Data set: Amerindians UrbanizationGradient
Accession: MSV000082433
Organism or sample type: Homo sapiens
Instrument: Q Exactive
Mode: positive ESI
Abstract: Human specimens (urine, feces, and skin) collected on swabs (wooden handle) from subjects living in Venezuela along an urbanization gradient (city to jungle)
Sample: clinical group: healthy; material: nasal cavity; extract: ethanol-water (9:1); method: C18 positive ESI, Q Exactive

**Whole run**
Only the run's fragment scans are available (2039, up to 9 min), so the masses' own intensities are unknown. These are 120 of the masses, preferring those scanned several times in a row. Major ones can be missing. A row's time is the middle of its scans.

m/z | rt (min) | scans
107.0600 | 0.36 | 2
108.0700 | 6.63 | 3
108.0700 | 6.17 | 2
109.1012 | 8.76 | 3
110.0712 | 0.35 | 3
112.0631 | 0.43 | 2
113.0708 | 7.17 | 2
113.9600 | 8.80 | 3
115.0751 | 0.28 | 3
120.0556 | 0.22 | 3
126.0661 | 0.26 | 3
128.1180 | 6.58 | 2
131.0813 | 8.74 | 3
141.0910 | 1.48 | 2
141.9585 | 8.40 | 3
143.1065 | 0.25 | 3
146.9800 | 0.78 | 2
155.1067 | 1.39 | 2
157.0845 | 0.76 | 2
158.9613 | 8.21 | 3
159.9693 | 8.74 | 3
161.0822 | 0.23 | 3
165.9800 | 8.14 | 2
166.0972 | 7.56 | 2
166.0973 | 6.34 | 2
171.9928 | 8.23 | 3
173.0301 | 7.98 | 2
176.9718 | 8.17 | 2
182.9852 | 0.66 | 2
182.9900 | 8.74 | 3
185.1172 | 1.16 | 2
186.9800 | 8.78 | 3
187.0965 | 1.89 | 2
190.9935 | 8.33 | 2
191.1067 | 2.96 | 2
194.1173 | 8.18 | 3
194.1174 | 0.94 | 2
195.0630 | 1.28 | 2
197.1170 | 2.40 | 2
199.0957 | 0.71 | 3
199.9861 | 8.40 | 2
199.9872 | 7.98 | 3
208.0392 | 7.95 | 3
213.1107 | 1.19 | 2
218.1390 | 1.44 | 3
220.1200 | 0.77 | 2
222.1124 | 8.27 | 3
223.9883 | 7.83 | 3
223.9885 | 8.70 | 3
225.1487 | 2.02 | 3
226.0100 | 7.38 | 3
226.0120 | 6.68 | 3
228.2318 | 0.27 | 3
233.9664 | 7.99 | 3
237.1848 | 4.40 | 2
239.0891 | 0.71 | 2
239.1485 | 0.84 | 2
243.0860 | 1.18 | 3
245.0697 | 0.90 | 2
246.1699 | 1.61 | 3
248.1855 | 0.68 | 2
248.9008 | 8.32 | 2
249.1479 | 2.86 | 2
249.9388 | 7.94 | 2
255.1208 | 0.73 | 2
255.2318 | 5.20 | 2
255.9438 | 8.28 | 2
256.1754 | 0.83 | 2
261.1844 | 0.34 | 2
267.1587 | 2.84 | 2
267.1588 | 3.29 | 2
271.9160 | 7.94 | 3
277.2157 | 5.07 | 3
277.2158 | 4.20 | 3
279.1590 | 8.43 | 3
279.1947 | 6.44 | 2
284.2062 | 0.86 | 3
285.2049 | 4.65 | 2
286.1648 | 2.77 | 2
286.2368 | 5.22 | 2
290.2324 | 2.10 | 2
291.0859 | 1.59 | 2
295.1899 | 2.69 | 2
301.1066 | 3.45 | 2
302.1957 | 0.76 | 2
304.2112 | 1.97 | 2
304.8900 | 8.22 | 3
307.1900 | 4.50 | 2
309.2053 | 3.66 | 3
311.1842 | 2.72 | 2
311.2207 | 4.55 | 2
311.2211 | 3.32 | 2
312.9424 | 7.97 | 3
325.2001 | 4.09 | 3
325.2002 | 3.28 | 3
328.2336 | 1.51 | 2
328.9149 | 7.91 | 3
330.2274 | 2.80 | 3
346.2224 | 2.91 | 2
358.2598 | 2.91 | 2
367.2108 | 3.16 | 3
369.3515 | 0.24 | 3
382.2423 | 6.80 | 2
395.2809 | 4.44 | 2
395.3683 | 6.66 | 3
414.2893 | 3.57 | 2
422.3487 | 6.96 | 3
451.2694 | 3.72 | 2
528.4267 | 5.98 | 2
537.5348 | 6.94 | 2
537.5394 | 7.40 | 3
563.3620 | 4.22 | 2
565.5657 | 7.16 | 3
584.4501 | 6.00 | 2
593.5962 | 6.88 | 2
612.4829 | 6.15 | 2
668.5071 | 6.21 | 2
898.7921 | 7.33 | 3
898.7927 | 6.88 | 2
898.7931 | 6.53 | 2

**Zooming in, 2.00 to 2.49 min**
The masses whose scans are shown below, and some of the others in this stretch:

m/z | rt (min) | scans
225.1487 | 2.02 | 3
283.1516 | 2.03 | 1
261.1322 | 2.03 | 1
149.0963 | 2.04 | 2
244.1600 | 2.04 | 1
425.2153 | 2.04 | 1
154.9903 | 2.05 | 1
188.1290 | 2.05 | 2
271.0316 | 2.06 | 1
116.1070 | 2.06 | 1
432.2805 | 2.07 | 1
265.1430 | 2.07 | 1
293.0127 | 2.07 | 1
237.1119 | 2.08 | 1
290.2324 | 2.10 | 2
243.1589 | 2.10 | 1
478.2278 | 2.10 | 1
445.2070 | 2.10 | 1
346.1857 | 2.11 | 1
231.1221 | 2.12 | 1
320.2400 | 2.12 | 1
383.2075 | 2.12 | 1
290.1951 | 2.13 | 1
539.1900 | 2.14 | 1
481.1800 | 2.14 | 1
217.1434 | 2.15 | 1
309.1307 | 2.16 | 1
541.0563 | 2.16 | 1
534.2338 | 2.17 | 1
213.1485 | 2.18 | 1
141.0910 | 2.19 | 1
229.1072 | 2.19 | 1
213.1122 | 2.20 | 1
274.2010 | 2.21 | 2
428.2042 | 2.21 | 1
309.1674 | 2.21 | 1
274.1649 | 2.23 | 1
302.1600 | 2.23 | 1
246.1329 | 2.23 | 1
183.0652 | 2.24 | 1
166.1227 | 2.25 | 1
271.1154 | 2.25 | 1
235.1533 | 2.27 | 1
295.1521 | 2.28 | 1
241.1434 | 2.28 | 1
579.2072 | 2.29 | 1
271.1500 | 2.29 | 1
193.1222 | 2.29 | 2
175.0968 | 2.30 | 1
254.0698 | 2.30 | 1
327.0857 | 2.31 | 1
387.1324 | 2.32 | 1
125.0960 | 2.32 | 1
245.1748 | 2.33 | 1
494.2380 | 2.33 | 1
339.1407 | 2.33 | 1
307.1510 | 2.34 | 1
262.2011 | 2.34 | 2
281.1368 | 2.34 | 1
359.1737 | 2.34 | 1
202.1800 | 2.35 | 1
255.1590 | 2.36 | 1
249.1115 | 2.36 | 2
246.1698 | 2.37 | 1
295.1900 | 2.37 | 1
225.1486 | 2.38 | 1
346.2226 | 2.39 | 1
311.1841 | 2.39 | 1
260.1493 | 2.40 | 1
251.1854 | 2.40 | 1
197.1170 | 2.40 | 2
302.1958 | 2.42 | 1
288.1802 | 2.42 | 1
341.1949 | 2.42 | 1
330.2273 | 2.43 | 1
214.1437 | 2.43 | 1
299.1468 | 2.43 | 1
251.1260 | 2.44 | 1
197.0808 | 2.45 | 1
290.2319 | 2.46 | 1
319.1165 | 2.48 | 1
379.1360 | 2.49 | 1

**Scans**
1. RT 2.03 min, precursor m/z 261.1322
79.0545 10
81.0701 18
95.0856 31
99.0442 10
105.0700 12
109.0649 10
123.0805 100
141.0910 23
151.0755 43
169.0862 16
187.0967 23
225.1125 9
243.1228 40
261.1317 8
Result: Ion C12H21O6+, likely [M+H]+ of C12H20O6; structure open.
Annotated peaks:
- 79.0545 C6H7+
- 81.0701 C6H9+
- 95.0856 C7H11+
- 99.0442 C5H7O2+
- 105.0700 C8H9+
- 109.0649 C7H9O+
- 141.0910 C8H13O2+
- 151.0755 C9H11O2+
- 169.0862 C9H13O3+ (loss of C3H8O3)
- 187.0967 C9H15O4+ (loss of C3H6O2)
- 225.1125 C12H17O4+ (loss of 2 H2O)
- 243.1228 C12H19O5+ (loss of H2O)
- 261.1317 precursor

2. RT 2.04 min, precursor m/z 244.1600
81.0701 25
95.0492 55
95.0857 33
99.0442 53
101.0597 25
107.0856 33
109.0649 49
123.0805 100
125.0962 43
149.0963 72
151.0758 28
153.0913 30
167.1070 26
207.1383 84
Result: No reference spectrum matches. No confident formula.

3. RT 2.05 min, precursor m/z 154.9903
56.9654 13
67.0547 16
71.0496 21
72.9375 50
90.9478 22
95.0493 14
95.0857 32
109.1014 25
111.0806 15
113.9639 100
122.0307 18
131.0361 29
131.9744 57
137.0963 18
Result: Probably not a sample metabolite as such: iron adduct ion, FeC4H7N2O+.

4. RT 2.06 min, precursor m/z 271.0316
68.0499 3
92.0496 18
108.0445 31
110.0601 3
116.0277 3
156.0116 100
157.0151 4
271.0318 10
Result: sulfamethizole, C9H10N4O2S2, [M+H]+, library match (level 2). SMILES Cc1nnc(NS(=O)(=O)c2ccc(N)cc2)s1 Stereochemistry is not determined.
Annotated peaks:
- 92.0496 C6H6N+ (piece *c1ccc(N)cc1)
- 108.0445 C6H6NO+
- 110.0601 C6H8NO+
- 116.0277 C3H6N3S+
- 156.0116 C6H6NO2S+ (piece *S(=O)(=O)c1ccc(N)cc1)
- 271.0318 precursor

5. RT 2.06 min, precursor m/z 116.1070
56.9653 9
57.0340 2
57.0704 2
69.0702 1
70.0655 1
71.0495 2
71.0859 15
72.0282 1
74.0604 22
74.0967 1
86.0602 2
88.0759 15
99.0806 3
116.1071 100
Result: The ion is C6H14NO+. Class: Fatty Acyls.
Annotated peaks:
- 57.0340 C3H5O+ (loss of C3H9N)
- 57.0704 C4H9+ (loss of C2H5NO)
- 69.0702 C5H9+ (loss of CH5NO)
- 70.0655 C4H8N+ (loss of C2H6O)
- 71.0495 C4H7O+ (loss of C2H7N)
- 71.0859 C5H11+ (loss of CH3NO)
- 74.0604 C3H8NO+ (loss of C3H6)
- 74.0967 C4H12N+ (loss of C2H2O)
- 86.0602 C4H8NO+ (loss of C2H6)
- 88.0759 C4H10NO+ (loss of C2H4)
- 99.0806 C6H11O+ (loss of NH3)
- 116.1071 precursor

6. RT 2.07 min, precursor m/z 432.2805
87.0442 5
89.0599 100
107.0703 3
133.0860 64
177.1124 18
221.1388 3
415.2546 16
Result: Likely Nonaethylene glycol, OCCOCCOCCOCCOCCOCCOCCOCCOCCO (C18H38O10, [M+NH4]+). Class: Organooxygen compounds.
Possible structures for C18H38O10 [M+NH4]+ (probability):
- 0.88 Nonaethylene glycol, OCCOCCOCCOCCOCCOCCOCCOCCOCCO
- 0.12 not listed
Annotated peaks:
- 87.0442 C4H7O2+
- 89.0599 C4H9O2+ (piece *CCOCCO)
- 177.1124 C8H17O4+ (piece *CCOCCOCCOCCO)
- 415.2546 C18H39O10+ (loss of NH3)

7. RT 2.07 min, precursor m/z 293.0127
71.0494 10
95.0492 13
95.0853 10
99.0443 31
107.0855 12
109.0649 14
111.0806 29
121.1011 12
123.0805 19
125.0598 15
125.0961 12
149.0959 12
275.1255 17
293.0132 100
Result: Comes out with scan 4, and the two masses fit one molecule, C9H10N4O2S2, as [M+H]+ there and [M+Na]+ here. That would make the ion C9H10N4NaO2S2+.

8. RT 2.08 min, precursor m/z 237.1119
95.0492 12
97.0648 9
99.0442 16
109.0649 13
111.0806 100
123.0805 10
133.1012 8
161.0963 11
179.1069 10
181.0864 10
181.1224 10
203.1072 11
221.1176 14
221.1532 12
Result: The ion is C13H17O4+. A better scan would help confirm this.
Annotated peaks:
- 95.0492 C6H7O+
- 97.0648 C6H9O+
- 99.0442 C5H7O2+
- 109.0649 C7H9O+
- 111.0806 C7H11O+
- 161.0963 C11H13O+ (loss of C2H4O3)
- 179.1069 C11H15O2+ (loss of C2H2O2)
- 181.0864 C10H13O3+ (loss of C3H4O)
- 181.1224 C11H17O2+ (loss of C2O2)

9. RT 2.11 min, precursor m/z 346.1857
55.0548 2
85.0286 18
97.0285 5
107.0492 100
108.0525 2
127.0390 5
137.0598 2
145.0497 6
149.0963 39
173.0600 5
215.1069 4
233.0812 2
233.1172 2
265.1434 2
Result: [M+NH4]+ of C16H24O7; probably Rhododendrin, CC(CCc1ccc(O)cc1)OC1OC(CO)C(O)C(O)C1O or a near isomer. Class: Fatty Acyls.
Annotated peaks:
- 85.0286 C4H5O2+
- 97.0285 C5H5O2+
- 107.0492 C7H7O+
- 127.0390 C6H7O3+
- 145.0497 C6H9O4+
- 149.0963 C10H13O+
- 173.0600 C11H9O2+
- 215.1069 C14H15O2+

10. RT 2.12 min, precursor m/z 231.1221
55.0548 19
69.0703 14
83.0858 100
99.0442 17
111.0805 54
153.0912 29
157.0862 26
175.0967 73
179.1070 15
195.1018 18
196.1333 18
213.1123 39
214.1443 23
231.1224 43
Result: Ion C11H19O5+, likely [M+H]+ of C11H18O5; structure open.
Possible structures for C11H18O5 [M+H]+ (probability):
- 0.28 8-(oxiran-2-ylmethoxy)-8-oxooctanoic acid, O=C(O)CCCCCCC(=O)OCC1CO1
- 0.72 not listed
Annotated peaks:
- 55.0548 C4H7+
- 69.0703 C5H9+
- 83.0858 C6H11+
- 99.0442 C5H7O2+
- 111.0805 C7H11O+
- 153.0912 C9H13O2+ (loss of C2H6O3)
- 157.0862 C8H13O3+ (loss of C3H6O2)
- 175.0967 C8H15O4+ (loss of C3H4O)
- 195.1018 C11H15O3+ (loss of 2 H2O)
- 213.1123 C11H17O4+ (loss of H2O)
- 231.1224 precursor

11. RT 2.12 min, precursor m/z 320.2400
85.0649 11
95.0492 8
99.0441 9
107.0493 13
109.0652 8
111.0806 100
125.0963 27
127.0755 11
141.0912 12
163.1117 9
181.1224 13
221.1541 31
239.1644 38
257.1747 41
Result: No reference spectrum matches. No confident formula. Low-mass fragments fit 111.0806 C7H11O+, 109.0652 C7H9O+, 107.0493 C7H7O+, 95.0492 C6H7O+, 85.0649 C5H9O+.

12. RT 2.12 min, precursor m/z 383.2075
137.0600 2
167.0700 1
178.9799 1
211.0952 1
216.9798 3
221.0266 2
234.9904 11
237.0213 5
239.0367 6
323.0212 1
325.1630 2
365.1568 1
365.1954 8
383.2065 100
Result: Tentative composition C20H31O7+. A better scan would help confirm this.

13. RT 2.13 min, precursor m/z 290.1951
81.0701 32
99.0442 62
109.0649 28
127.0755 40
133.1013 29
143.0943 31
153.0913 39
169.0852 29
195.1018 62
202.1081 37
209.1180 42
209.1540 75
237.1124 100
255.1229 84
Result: Tentative composition C14H28NO5+.
Annotated peaks:
- 81.0701 C6H9+
- 99.0442 C5H7O2+
- 109.0649 C7H9O+
- 127.0755 C7H11O2+
- 153.0913 C9H13O2+
- 195.1018 C11H15O3+
- 202.1081 C9H16NO4+ (loss of C5H12O)
- 209.1180 C12H17O3+
- 209.1540 C13H21O2+

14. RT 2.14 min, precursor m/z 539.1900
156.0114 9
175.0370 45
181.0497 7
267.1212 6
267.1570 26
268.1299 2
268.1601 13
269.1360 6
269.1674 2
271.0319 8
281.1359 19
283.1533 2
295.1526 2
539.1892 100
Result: Tentatively COc1cc(C(O)C(CO)Oc2ccc(C(O)C(CO)c3ccc(O)c(OC)c3)cc2OC)ccc1O or a related isomer (C27H32O10, [M+Na]+). Class: Dibenzylbutane lignans. This ion alone may not settle the call.
Annotated peaks:
- 175.0370 C8H8NaO3+
- 181.0497 C9H9O4+
- 267.1212 C12H20NaO5+
- 267.1570 C13H24NaO4+
- 269.1360 C12H22NaO5+
- 281.1359 C13H22NaO5+
- 295.1526 C14H24NaO5+
- 539.1892 precursor

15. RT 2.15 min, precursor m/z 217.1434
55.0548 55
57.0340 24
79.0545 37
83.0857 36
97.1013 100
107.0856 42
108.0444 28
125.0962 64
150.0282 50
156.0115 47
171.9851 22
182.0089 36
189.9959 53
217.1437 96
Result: The ion is C11H21O4+. Possibly formed in the source.
Annotated peaks:
- 55.0548 C4H7+
- 57.0340 C3H5O+
- 79.0545 C6H7+
- 83.0857 C6H11+
- 97.1013 C7H13+
- 107.0856 C8H11+
- 217.1437 precursor

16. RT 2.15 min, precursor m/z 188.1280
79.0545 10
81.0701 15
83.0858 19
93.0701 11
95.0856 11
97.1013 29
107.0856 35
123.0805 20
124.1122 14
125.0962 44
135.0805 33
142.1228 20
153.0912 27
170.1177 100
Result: [M+H]+ of C9H17NO3; best candidate, uncertain: 9-amino-9-oxononanoic acid, NC(=O)CCCCCCCC(=O)O. Class: Fatty Acyls.
Possible structures for C9H17NO3 [M+H]+ (probability):
- 0.50 9-amino-9-oxononanoic acid, NC(=O)CCCCCCCC(=O)O
- 0.07 8-amino-7-oxononanoic acid, CC(N)C(=O)CCCCCC(=O)O
- 0.05 8-amino-2-methyl-8-oxooctanoic acid, CC(CCCCCC(N)=O)C(=O)O
- 0.38 not listed
Annotated peaks:
- 79.0545 C6H7+
- 81.0701 C6H9+
- 83.0858 C6H11+
- 93.0701 C7H9+
- 95.0856 C7H11+ (loss of C2H7NO3)
- 97.1013 C7H13+ (loss of C2H5NO3)
- 107.0856 C8H11+
- 124.1122 C8H14N+ (loss of CH2O2 + H2O)
- 142.1228 C8H16NO+ (loss of CH2O2)
- 153.0912 C9H13O2+ (loss of H2O + NH3)
- 170.1177 C9H16NO2+ (loss of H2O)

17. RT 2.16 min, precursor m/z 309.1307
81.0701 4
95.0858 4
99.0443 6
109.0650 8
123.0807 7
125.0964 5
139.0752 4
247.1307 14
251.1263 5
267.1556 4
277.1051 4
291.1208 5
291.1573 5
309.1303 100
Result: Ion C14H22NaO6+, likely [M+Na]+ of C14H22O6; structure open.
Annotated peaks:
- 81.0701 C6H9+
- 95.0858 C7H11+
- 99.0443 C5H7O2+
- 109.0650 C7H9O+
- 139.0752 C8H11O2+
- 247.1307 C13H20NaO3+ (loss of CH2O3)
- 251.1263 C12H20NaO4+ (loss of C2H2O2)
- 277.1051 C13H18NaO5+ (loss of CH4O)
- 291.1208 C14H20NaO5+ (loss of H2O)
- 309.1303 precursor

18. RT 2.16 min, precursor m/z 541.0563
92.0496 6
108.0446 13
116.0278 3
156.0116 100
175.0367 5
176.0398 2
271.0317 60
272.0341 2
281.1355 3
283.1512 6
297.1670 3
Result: The ion at 271.0317 would be the monomer if this is a proton-bound dimer. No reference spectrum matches. No confident formula. Low-mass fragments fit 108.0446 C6H6NO+, 92.0496 C6H6N+.

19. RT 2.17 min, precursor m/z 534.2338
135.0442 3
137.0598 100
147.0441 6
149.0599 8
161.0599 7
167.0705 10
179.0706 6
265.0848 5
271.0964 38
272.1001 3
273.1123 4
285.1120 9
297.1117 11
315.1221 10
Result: Comes out with scan 14, and the two masses fit one molecule, C27H32O10, as [M+Na]+ there and [M+NH4]+ here. So this ion is probably C27H36NO10+.
Possible structures for C27H32O10 [M+NH4]+ (probability):
- 0.44 COc1cc(C(O)C(CO)Oc2ccc(C(O)C(CO)c3ccc(O)c(OC)c3)cc2OC)ccc1O
- 0.06 COc1cc(C(O)C(CO)Oc2ccc(C(O)C(CO)Oc3ccccc3OC)cc2OC)ccc1O
- 0.50 not listed
Annotated peaks:
- 137.0598 C8H9O2+
- 147.0441 C9H7O2+
- 149.0599 C9H9O2+
- 161.0599 C10H9O2+
- 167.0705 C9H11O3+
- 179.0706 C10H11O3+
- 265.0848 C17H13O3+
- 271.0964 C16H15O4+
- 273.1123 C16H17O4+
- 285.1120 C17H17O4+
- 297.1117 C18H17O4+
- 315.1221 C18H19O5+

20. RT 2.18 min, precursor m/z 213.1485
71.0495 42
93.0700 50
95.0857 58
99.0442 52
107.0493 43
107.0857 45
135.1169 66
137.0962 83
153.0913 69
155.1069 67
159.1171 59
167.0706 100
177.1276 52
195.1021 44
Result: Ion C12H21O3+, likely [M+H]+ of C12H20O3; structure open.
Annotated peaks:
- 71.0495 C4H7O+
- 93.0700 C7H9+
- 95.0857 C7H11+
- 99.0442 C5H7O2+
- 107.0493 C7H7O+
- 107.0857 C8H11+
- 135.1169 C10H15+ (loss of C2H6O3)
- 137.0962 C9H13O+ (loss of C3H8O2)
- 153.0913 C9H13O2+ (loss of C3H8O)
- 155.1069 C9H15O2+ (loss of C3H6O)
- 159.1171 C12H15+ (loss of 3 H2O)
- 177.1276 C12H17O+ (loss of 2 H2O)

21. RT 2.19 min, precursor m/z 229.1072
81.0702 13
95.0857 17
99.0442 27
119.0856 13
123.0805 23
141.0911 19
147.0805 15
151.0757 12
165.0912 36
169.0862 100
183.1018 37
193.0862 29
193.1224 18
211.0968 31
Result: The ion is C11H17O5+.
Annotated peaks:
- 81.0702 C6H9+
- 95.0857 C7H11+
- 99.0442 C5H7O2+
- 119.0856 C9H11+
- 141.0911 C8H13O2+ (loss of C3H4O3)
- 147.0805 C10H11O+
- 151.0757 C9H11O2+ (loss of C2H6O3)
- 165.0912 C10H13O2+ (loss of CH2O2 + H2O)
- 169.0862 C9H13O3+ (loss of C2H4O2)
- 183.1018 C10H15O3+ (loss of CH2O2)
- 193.0862 C11H13O3+ (loss of 2 H2O)
- 211.0968 C11H15O4+ (loss of H2O)

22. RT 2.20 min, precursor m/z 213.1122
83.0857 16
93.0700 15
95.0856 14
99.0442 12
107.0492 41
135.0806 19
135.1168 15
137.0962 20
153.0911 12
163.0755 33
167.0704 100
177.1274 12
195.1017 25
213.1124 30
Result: The ion is C11H17O4+. Class: Phenols.
Annotated peaks:
- 83.0857 C6H11+
- 93.0700 C7H9+
- 95.0856 C7H11+
- 99.0442 C5H7O2+
- 107.0492 C7H7O+
- 135.1168 C10H15+ (loss of CH2O4)
- 137.0962 C9H13O+ (loss of C2H4O3)
- 153.0911 C9H13O2+ (loss of C2H4O2)
- 163.0755 C10H11O2+
- 167.0704 C9H11O3+ (loss of C2H6O)
- 195.1017 C11H15O3+ (loss of H2O)
- 213.1124 precursor

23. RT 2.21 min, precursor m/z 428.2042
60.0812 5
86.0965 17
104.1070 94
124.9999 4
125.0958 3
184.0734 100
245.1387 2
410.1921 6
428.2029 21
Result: Probably LPC 9:1;O2, C17H34NO9P, as [M+H]+.
Annotated peaks:
- 60.0812 C3H10N+
- 86.0965 C5H12N+
- 104.1070 C5H14NO+
- 124.9999 C2H6O4P+
- 184.0734 C5H15NO4P+
- 410.1921 C17H33NO8P+ (loss of H2O)
- 428.2029 precursor

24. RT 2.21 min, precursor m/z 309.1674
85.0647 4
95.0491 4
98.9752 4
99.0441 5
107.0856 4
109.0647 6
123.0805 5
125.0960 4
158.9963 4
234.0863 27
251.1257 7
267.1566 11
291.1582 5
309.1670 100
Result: Ion C15H26NaO5+, likely [M+Na]+ of C15H26O5; structure open.
Annotated peaks:
- 85.0647 C5H9O+
- 95.0491 C6H7O+
- 99.0441 C5H7O2+
- 107.0856 C8H11+
- 109.0647 C7H9O+
- 251.1257 C12H20NaO4+ (loss of C3H6O)
- 267.1566 C13H24NaO4+ (loss of C2H2O)
- 291.1582 C15H24NaO4+ (loss of H2O)
- 309.1670 precursor

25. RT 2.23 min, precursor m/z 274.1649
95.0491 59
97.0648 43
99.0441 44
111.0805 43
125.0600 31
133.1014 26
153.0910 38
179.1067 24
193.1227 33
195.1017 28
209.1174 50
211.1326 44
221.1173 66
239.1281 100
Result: The ion is C13H24NO5+.
Annotated peaks:
- 95.0491 C6H7O+
- 97.0648 C6H9O+
- 99.0441 C5H7O2+
- 111.0805 C7H11O+
- 125.0600 C7H9O2+
- 153.0910 C9H13O2+
- 179.1067 C11H15O2+
- 193.1227 C12H17O2+
- 195.1017 C11H15O3+
- 209.1174 C12H17O3+
- 211.1326 C12H19O3+ (loss of CH5NO2)
- 221.1173 C13H17O3+ (loss of 2 H2O + NH3)
- 239.1281 C13H19O4+ (loss of H2O + NH3)

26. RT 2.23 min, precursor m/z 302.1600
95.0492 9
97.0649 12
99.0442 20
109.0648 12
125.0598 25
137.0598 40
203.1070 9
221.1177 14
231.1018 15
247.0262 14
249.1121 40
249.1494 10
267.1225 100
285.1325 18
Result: Ion C14H24NO6+, likely [M+NH4]+ of C14H20O6; structure open.
Annotated peaks:
- 95.0492 C6H7O+
- 97.0649 C6H9O+
- 99.0442 C5H7O2+
- 109.0648 C7H9O+
- 125.0598 C7H9O2+
- 137.0598 C8H9O2+
- 203.1070 C13H15O2+
- 221.1177 C13H17O3+
- 231.1018 C14H15O3+
- 249.1121 C14H17O4+ (loss of 2 H2O + NH3)
- 267.1225 C14H19O5+ (loss of H2O + NH3)
- 285.1325 C14H21O6+ (loss of NH3)

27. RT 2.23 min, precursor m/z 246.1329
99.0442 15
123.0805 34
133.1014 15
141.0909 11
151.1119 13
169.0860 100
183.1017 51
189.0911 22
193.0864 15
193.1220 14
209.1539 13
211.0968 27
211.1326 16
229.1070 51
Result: Ion C11H20NO5+, likely [M+NH4]+ of C11H16O5; structure open.
Annotated peaks:
- 99.0442 C5H7O2+
- 141.0909 C8H13O2+
- 151.1119 C10H15O+ (loss of CH5NO4)
- 169.0860 C9H13O3+ (loss of C2H7NO2)
- 183.1017 C10H15O3+ (loss of CH5NO2)
- 193.0864 C11H13O3+ (loss of 2 H2O + NH3)
- 211.0968 C11H15O4+ (loss of H2O + NH3)
- 229.1070 C11H17O5+ (loss of NH3)

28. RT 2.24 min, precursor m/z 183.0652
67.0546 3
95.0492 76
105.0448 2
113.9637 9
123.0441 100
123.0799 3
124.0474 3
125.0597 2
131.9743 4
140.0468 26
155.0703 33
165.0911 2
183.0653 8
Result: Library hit: Syringaldehyde; C9H10O4; [M+H]+; COc1cc(C=O)cc(OC)c1O. Belongs to Benzenoids > Phenols.
Annotated peaks:
- 67.0546 C5H7+
- 95.0492 C6H7O+ (loss of C3H4O3)
- 123.0441 C7H7O2+ (loss of C2H4O2)
- 140.0468 C7H8O3+•
- 155.0703 C8H11O3+ (loss of CO)
- 183.0653 precursor

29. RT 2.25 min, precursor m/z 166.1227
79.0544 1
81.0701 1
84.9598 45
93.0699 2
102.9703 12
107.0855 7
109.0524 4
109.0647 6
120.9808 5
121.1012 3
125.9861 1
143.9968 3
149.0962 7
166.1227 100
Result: The ion is C10H16NO+.

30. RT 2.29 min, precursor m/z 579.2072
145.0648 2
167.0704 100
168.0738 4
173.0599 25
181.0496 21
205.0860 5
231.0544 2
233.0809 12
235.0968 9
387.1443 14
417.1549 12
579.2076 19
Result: The ion is C28H35O13+. Class: Lignan glycosides.
Possible structures for C28H36O14 [M+H-H2O]+ (probability):
- 0.15 COc1cc(C2OCC3(OC4OC(CO)C(O)C(O)C4O)C(c4cc(OC)c(O)c(OC)c4)OCC23)cc(OC)c1O
- 0.85 not listed
Annotated peaks:
- 167.0704 C9H11O3+
- 173.0599 C11H9O2+
- 181.0496 C9H9O4+
- 205.0860 C12H13O3+
- 233.0809 C13H13O4+
- 235.0968 C13H15O4+
- 387.1443 C21H23O7+
- 417.1549 C22H25O8+
- 579.2076 precursor

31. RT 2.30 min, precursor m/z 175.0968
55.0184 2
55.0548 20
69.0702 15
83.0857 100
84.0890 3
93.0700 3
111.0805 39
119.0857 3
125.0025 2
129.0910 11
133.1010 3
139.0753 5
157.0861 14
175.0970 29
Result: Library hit: Suberic acid; C8H14O4; [M+H]+; O=C(O)CCCCCCC(=O)O. Lipid shorthand: FA 8:1;O2. No standard was run, so an isomer is possible.
Annotated peaks:
- 55.0184 C3H3O+
- 55.0548 C4H7+
- 69.0702 C5H9+
- 83.0857 C6H11+ (loss of C2H4O4)
- 93.0700 C7H9+
- 111.0805 C7H11O+ (loss of CH2O2 + H2O)
- 129.0910 C7H13O2+ (loss of CH2O2)
- 139.0753 C8H11O2+ (loss of 2 H2O)
- 157.0861 C8H13O3+ (loss of H2O)
- 175.0970 precursor

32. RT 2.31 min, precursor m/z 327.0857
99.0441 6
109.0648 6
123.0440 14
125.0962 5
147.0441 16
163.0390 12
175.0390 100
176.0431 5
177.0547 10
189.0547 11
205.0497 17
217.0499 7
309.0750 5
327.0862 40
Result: The ion is C18H15O6+. Class: Flavonoids.
Annotated peaks:
- 99.0441 C5H7O2+
- 109.0648 C7H9O+
- 123.0440 C7H7O2+
- 147.0441 C9H7O2+
- 163.0390 C9H7O3+
- 175.0390 C10H7O3+
- 177.0547 C10H9O3+
- 189.0547 C11H9O3+
- 205.0497 C11H9O4+
- 217.0499 C12H9O4+
- 309.0750 C18H13O5+ (loss of H2O)
- 327.0862 precursor

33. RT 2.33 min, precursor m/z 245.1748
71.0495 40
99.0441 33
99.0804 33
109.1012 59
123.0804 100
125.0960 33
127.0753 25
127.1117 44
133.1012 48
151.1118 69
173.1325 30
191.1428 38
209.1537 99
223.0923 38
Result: Ion C13H25O4+, likely [M+H]+ of C13H24O4; structure open.
Annotated peaks:
- 71.0495 C4H7O+
- 99.0441 C5H7O2+
- 99.0804 C6H11O+
- 109.1012 C8H13+
- 127.0753 C7H11O2+
- 127.1117 C8H15O+
- 151.1118 C10H15O+
- 173.1325 C13H17+
- 191.1428 C13H19O+ (loss of 3 H2O)
- 209.1537 C13H21O2+ (loss of 2 H2O)

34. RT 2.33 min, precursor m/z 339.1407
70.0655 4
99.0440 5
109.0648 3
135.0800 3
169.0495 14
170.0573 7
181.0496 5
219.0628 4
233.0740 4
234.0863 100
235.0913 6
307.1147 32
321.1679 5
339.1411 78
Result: Tentative composition C15H24NaO7+.
Annotated peaks:
- 99.0440 C5H7O2+
- 169.0495 C8H9O4+
- 181.0496 C9H9O4+
- 234.0863 C11H15NaO4+•
- 307.1147 C14H20NaO6+ (loss of CH4O)
- 339.1411 precursor

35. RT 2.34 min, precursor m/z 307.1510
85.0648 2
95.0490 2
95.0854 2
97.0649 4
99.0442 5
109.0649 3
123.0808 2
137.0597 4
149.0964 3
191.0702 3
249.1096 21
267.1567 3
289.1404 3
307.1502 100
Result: Ion C15H24NaO5+, likely [M+Na]+ of C15H24O5; structure open.
Annotated peaks:
- 85.0648 C5H9O+
- 95.0490 C6H7O+
- 95.0854 C7H11+
- 97.0649 C6H9O+
- 99.0442 C5H7O2+
- 109.0649 C7H9O+
- 137.0597 C8H9O2+
- 149.0964 C10H13O+
- 249.1096 C12H18NaO4+ (loss of C3H6O)
- 289.1404 C15H22NaO4+ (loss of H2O)
- 307.1502 precursor

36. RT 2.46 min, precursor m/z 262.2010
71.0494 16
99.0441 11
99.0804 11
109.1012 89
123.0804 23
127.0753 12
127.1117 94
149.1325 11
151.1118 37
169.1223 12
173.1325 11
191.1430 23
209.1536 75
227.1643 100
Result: Elutes with scan 33, and the two masses fit one molecule, C13H24O4, as [M+H]+ there and [M+NH4]+ here. So this ion is probably C13H28NO4+.
Possible structures for C13H24O4 [M+NH4]+ (probability):
- 0.11 CC(=O)CCC(O)C1(C)CCC(C(C)(C)O)O1
- 0.89 not listed
Annotated peaks:
- 71.0494 C4H7O+
- 99.0441 C5H7O2+
- 99.0804 C6H11O+
- 109.1012 C8H13+
- 127.0753 C7H11O2+
- 127.1117 C8H15O+
- 149.1325 C11H17+
- 151.1118 C10H15O+
- 169.1223 C10H17O2+
- 173.1325 C13H17+
- 191.1430 C13H19O+
- 209.1536 C13H21O2+ (loss of 2 H2O + NH3)
- 227.1643 C13H23O3+ (loss of H2O + NH3)

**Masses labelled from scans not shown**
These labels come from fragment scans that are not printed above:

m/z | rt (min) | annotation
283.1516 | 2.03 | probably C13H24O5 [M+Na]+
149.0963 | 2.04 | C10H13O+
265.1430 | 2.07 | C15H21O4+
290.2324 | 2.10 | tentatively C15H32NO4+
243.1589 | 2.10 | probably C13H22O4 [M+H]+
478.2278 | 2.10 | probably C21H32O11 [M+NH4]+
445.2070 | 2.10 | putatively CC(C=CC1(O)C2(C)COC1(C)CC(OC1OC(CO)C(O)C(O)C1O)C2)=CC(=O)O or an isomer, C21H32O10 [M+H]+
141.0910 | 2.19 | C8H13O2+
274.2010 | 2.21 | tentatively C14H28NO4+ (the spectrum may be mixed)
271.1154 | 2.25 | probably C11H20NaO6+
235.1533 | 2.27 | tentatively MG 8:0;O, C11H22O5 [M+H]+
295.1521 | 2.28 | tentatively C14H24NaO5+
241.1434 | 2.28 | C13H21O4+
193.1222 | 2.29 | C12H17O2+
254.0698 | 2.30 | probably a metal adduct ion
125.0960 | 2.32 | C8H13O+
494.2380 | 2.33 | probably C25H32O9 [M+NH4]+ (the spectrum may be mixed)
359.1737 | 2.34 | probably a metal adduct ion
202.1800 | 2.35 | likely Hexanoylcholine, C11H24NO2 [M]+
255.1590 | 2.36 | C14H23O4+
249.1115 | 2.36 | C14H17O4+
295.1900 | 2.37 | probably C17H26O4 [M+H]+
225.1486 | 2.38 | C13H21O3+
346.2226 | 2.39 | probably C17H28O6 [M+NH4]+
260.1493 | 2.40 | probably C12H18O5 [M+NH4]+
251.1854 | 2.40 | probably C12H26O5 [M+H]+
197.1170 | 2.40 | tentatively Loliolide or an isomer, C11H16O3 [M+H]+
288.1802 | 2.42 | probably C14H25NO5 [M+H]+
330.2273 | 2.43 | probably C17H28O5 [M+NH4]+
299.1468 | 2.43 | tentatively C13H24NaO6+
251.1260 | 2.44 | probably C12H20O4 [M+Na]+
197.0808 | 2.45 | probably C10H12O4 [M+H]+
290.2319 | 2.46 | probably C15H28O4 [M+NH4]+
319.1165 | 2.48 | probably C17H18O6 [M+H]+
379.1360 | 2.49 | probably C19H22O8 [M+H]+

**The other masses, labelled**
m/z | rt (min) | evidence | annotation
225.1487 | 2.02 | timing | probably [M+H-H2O]+ of the molecule that gives 243.1589 (C13H22O4)
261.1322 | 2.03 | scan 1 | probably C12H20O6 [M+H]+
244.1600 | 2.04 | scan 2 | unknown
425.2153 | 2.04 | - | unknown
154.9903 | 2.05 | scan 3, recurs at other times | probably an iron adduct ion (perhaps background, or a peak's tail)
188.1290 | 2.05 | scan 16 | tentatively 9-amino-9-oxononanoic acid, C9H17NO3 [M+H]+
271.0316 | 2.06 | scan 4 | putatively sulfamethizole, C9H10N4O2S2 [M+H]+, often an added standard
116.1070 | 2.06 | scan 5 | C6H14NO+
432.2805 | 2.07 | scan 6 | likely Nonaethylene glycol, C18H38O10 [M+NH4]+, usually a lab contaminant
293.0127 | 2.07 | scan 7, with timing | probably [M+Na]+ of the molecule that gives 271.0316 (putatively sulfamethizole), often an added standard
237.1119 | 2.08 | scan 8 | probably C13H17O4+
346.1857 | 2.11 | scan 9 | likely Rhododendrin or an isomer, C16H24O7 [M+NH4]+
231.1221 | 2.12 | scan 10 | probably C11H18O5 [M+H]+
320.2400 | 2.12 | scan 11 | unknown
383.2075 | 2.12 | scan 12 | tentatively C20H31O7+
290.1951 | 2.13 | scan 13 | tentatively C14H28NO5+
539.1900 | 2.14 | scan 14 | tentatively COc1cc(C(O)C(CO)Oc2ccc(C(O)C(CO)c3ccc(O)c(OC)c3)cc2OC)ccc1O or an isomer, C27H32O10 [M+Na]+
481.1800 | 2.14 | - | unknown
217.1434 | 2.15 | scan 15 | C11H21O4+
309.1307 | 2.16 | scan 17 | probably C14H22O6 [M+Na]+
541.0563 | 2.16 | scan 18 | unknown
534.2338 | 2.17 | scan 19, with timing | probably [M+NH4]+ of the molecule that gives 539.1900 (C27H32O10)
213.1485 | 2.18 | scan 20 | probably C12H20O3 [M+H]+
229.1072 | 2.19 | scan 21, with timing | probably [M+H]+ of the molecule that gives 246.1329 (C11H16O5)
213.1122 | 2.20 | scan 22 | C11H17O4+
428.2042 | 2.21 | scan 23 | likely LPC 9:1;O2, C17H34NO9P [M+H]+
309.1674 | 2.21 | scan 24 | probably C15H26O5 [M+Na]+
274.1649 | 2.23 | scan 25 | C13H24NO5+
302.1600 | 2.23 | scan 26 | probably C14H20O6 [M+NH4]+
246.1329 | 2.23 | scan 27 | probably C11H16O5 [M+NH4]+
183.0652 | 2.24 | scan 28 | putatively Syringaldehyde, C9H10O4 [M+H]+
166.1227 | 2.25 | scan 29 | probably C10H16NO+
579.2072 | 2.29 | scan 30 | C28H35O13+
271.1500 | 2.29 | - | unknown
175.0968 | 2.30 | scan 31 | putatively Suberic acid, C8H14O4 [M+H]+
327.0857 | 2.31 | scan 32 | C18H15O6+
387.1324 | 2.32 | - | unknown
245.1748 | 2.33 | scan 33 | probably C13H24O4 [M+H]+
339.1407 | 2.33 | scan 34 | tentatively C15H24NaO7+
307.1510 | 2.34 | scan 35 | probably C15H24O5 [M+Na]+
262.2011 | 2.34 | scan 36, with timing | probably [M+NH4]+ of the molecule that gives 245.1748 (C13H24O4)
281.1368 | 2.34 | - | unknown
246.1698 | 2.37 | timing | probably [M+NH4]+ of the molecule that gives 251.1260 (C12H20O4)
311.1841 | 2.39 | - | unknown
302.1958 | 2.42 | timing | probably [M+NH4]+ of the molecule that gives 307.1510 (C15H24O5)
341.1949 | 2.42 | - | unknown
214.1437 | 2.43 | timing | probably [M+NH4]+ of the molecule that gives 197.1170 (tentatively Loliolide or an isomer)

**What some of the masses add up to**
- At 2.06 min, 2 masses probably come from one molecule, putatively sulfamethizole (C9H10N4O2S2), often an added standard: 271.0316 [M+H]+ and 293.0127 [M+Na]+.
- At 2.10 min, 2 masses probably come from one molecule, C13H22O4: 243.1589 [M+H]+ and 225.1487 [M+H-H2O]+.
- At 2.14 min, 2 masses probably come from one molecule, tentatively COc1cc(C(O)C(CO)Oc2ccc(C(O)C(CO)c3ccc(O)c(OC)c3)cc2OC)ccc1O or an isomer (C27H32O10): 539.1900 [M+Na]+ and 534.2338 [M+NH4]+.
- At 2.23 min, 2 masses probably come from one molecule, C11H16O5: 246.1329 [M+NH4]+ and 229.1072 [M+H]+.
- At 2.33 min, 2 masses probably come from one molecule, C13H24O4: 245.1748 [M+H]+ and 262.2011 [M+NH4]+.
- At 2.34 min, 2 masses probably come from one molecule, C15H24O5: 307.1510 [M+Na]+ and 302.1958 [M+NH4]+.
- At 2.40 min, 2 masses probably come from one molecule, tentatively Loliolide or an isomer (C11H16O3): 197.1170 [M+H]+ and 214.1437 [M+NH4]+.
- At 2.44 min, 2 masses probably come from one molecule, C12H20O4: 251.1260 [M+Na]+ and 246.1698 [M+NH4]+.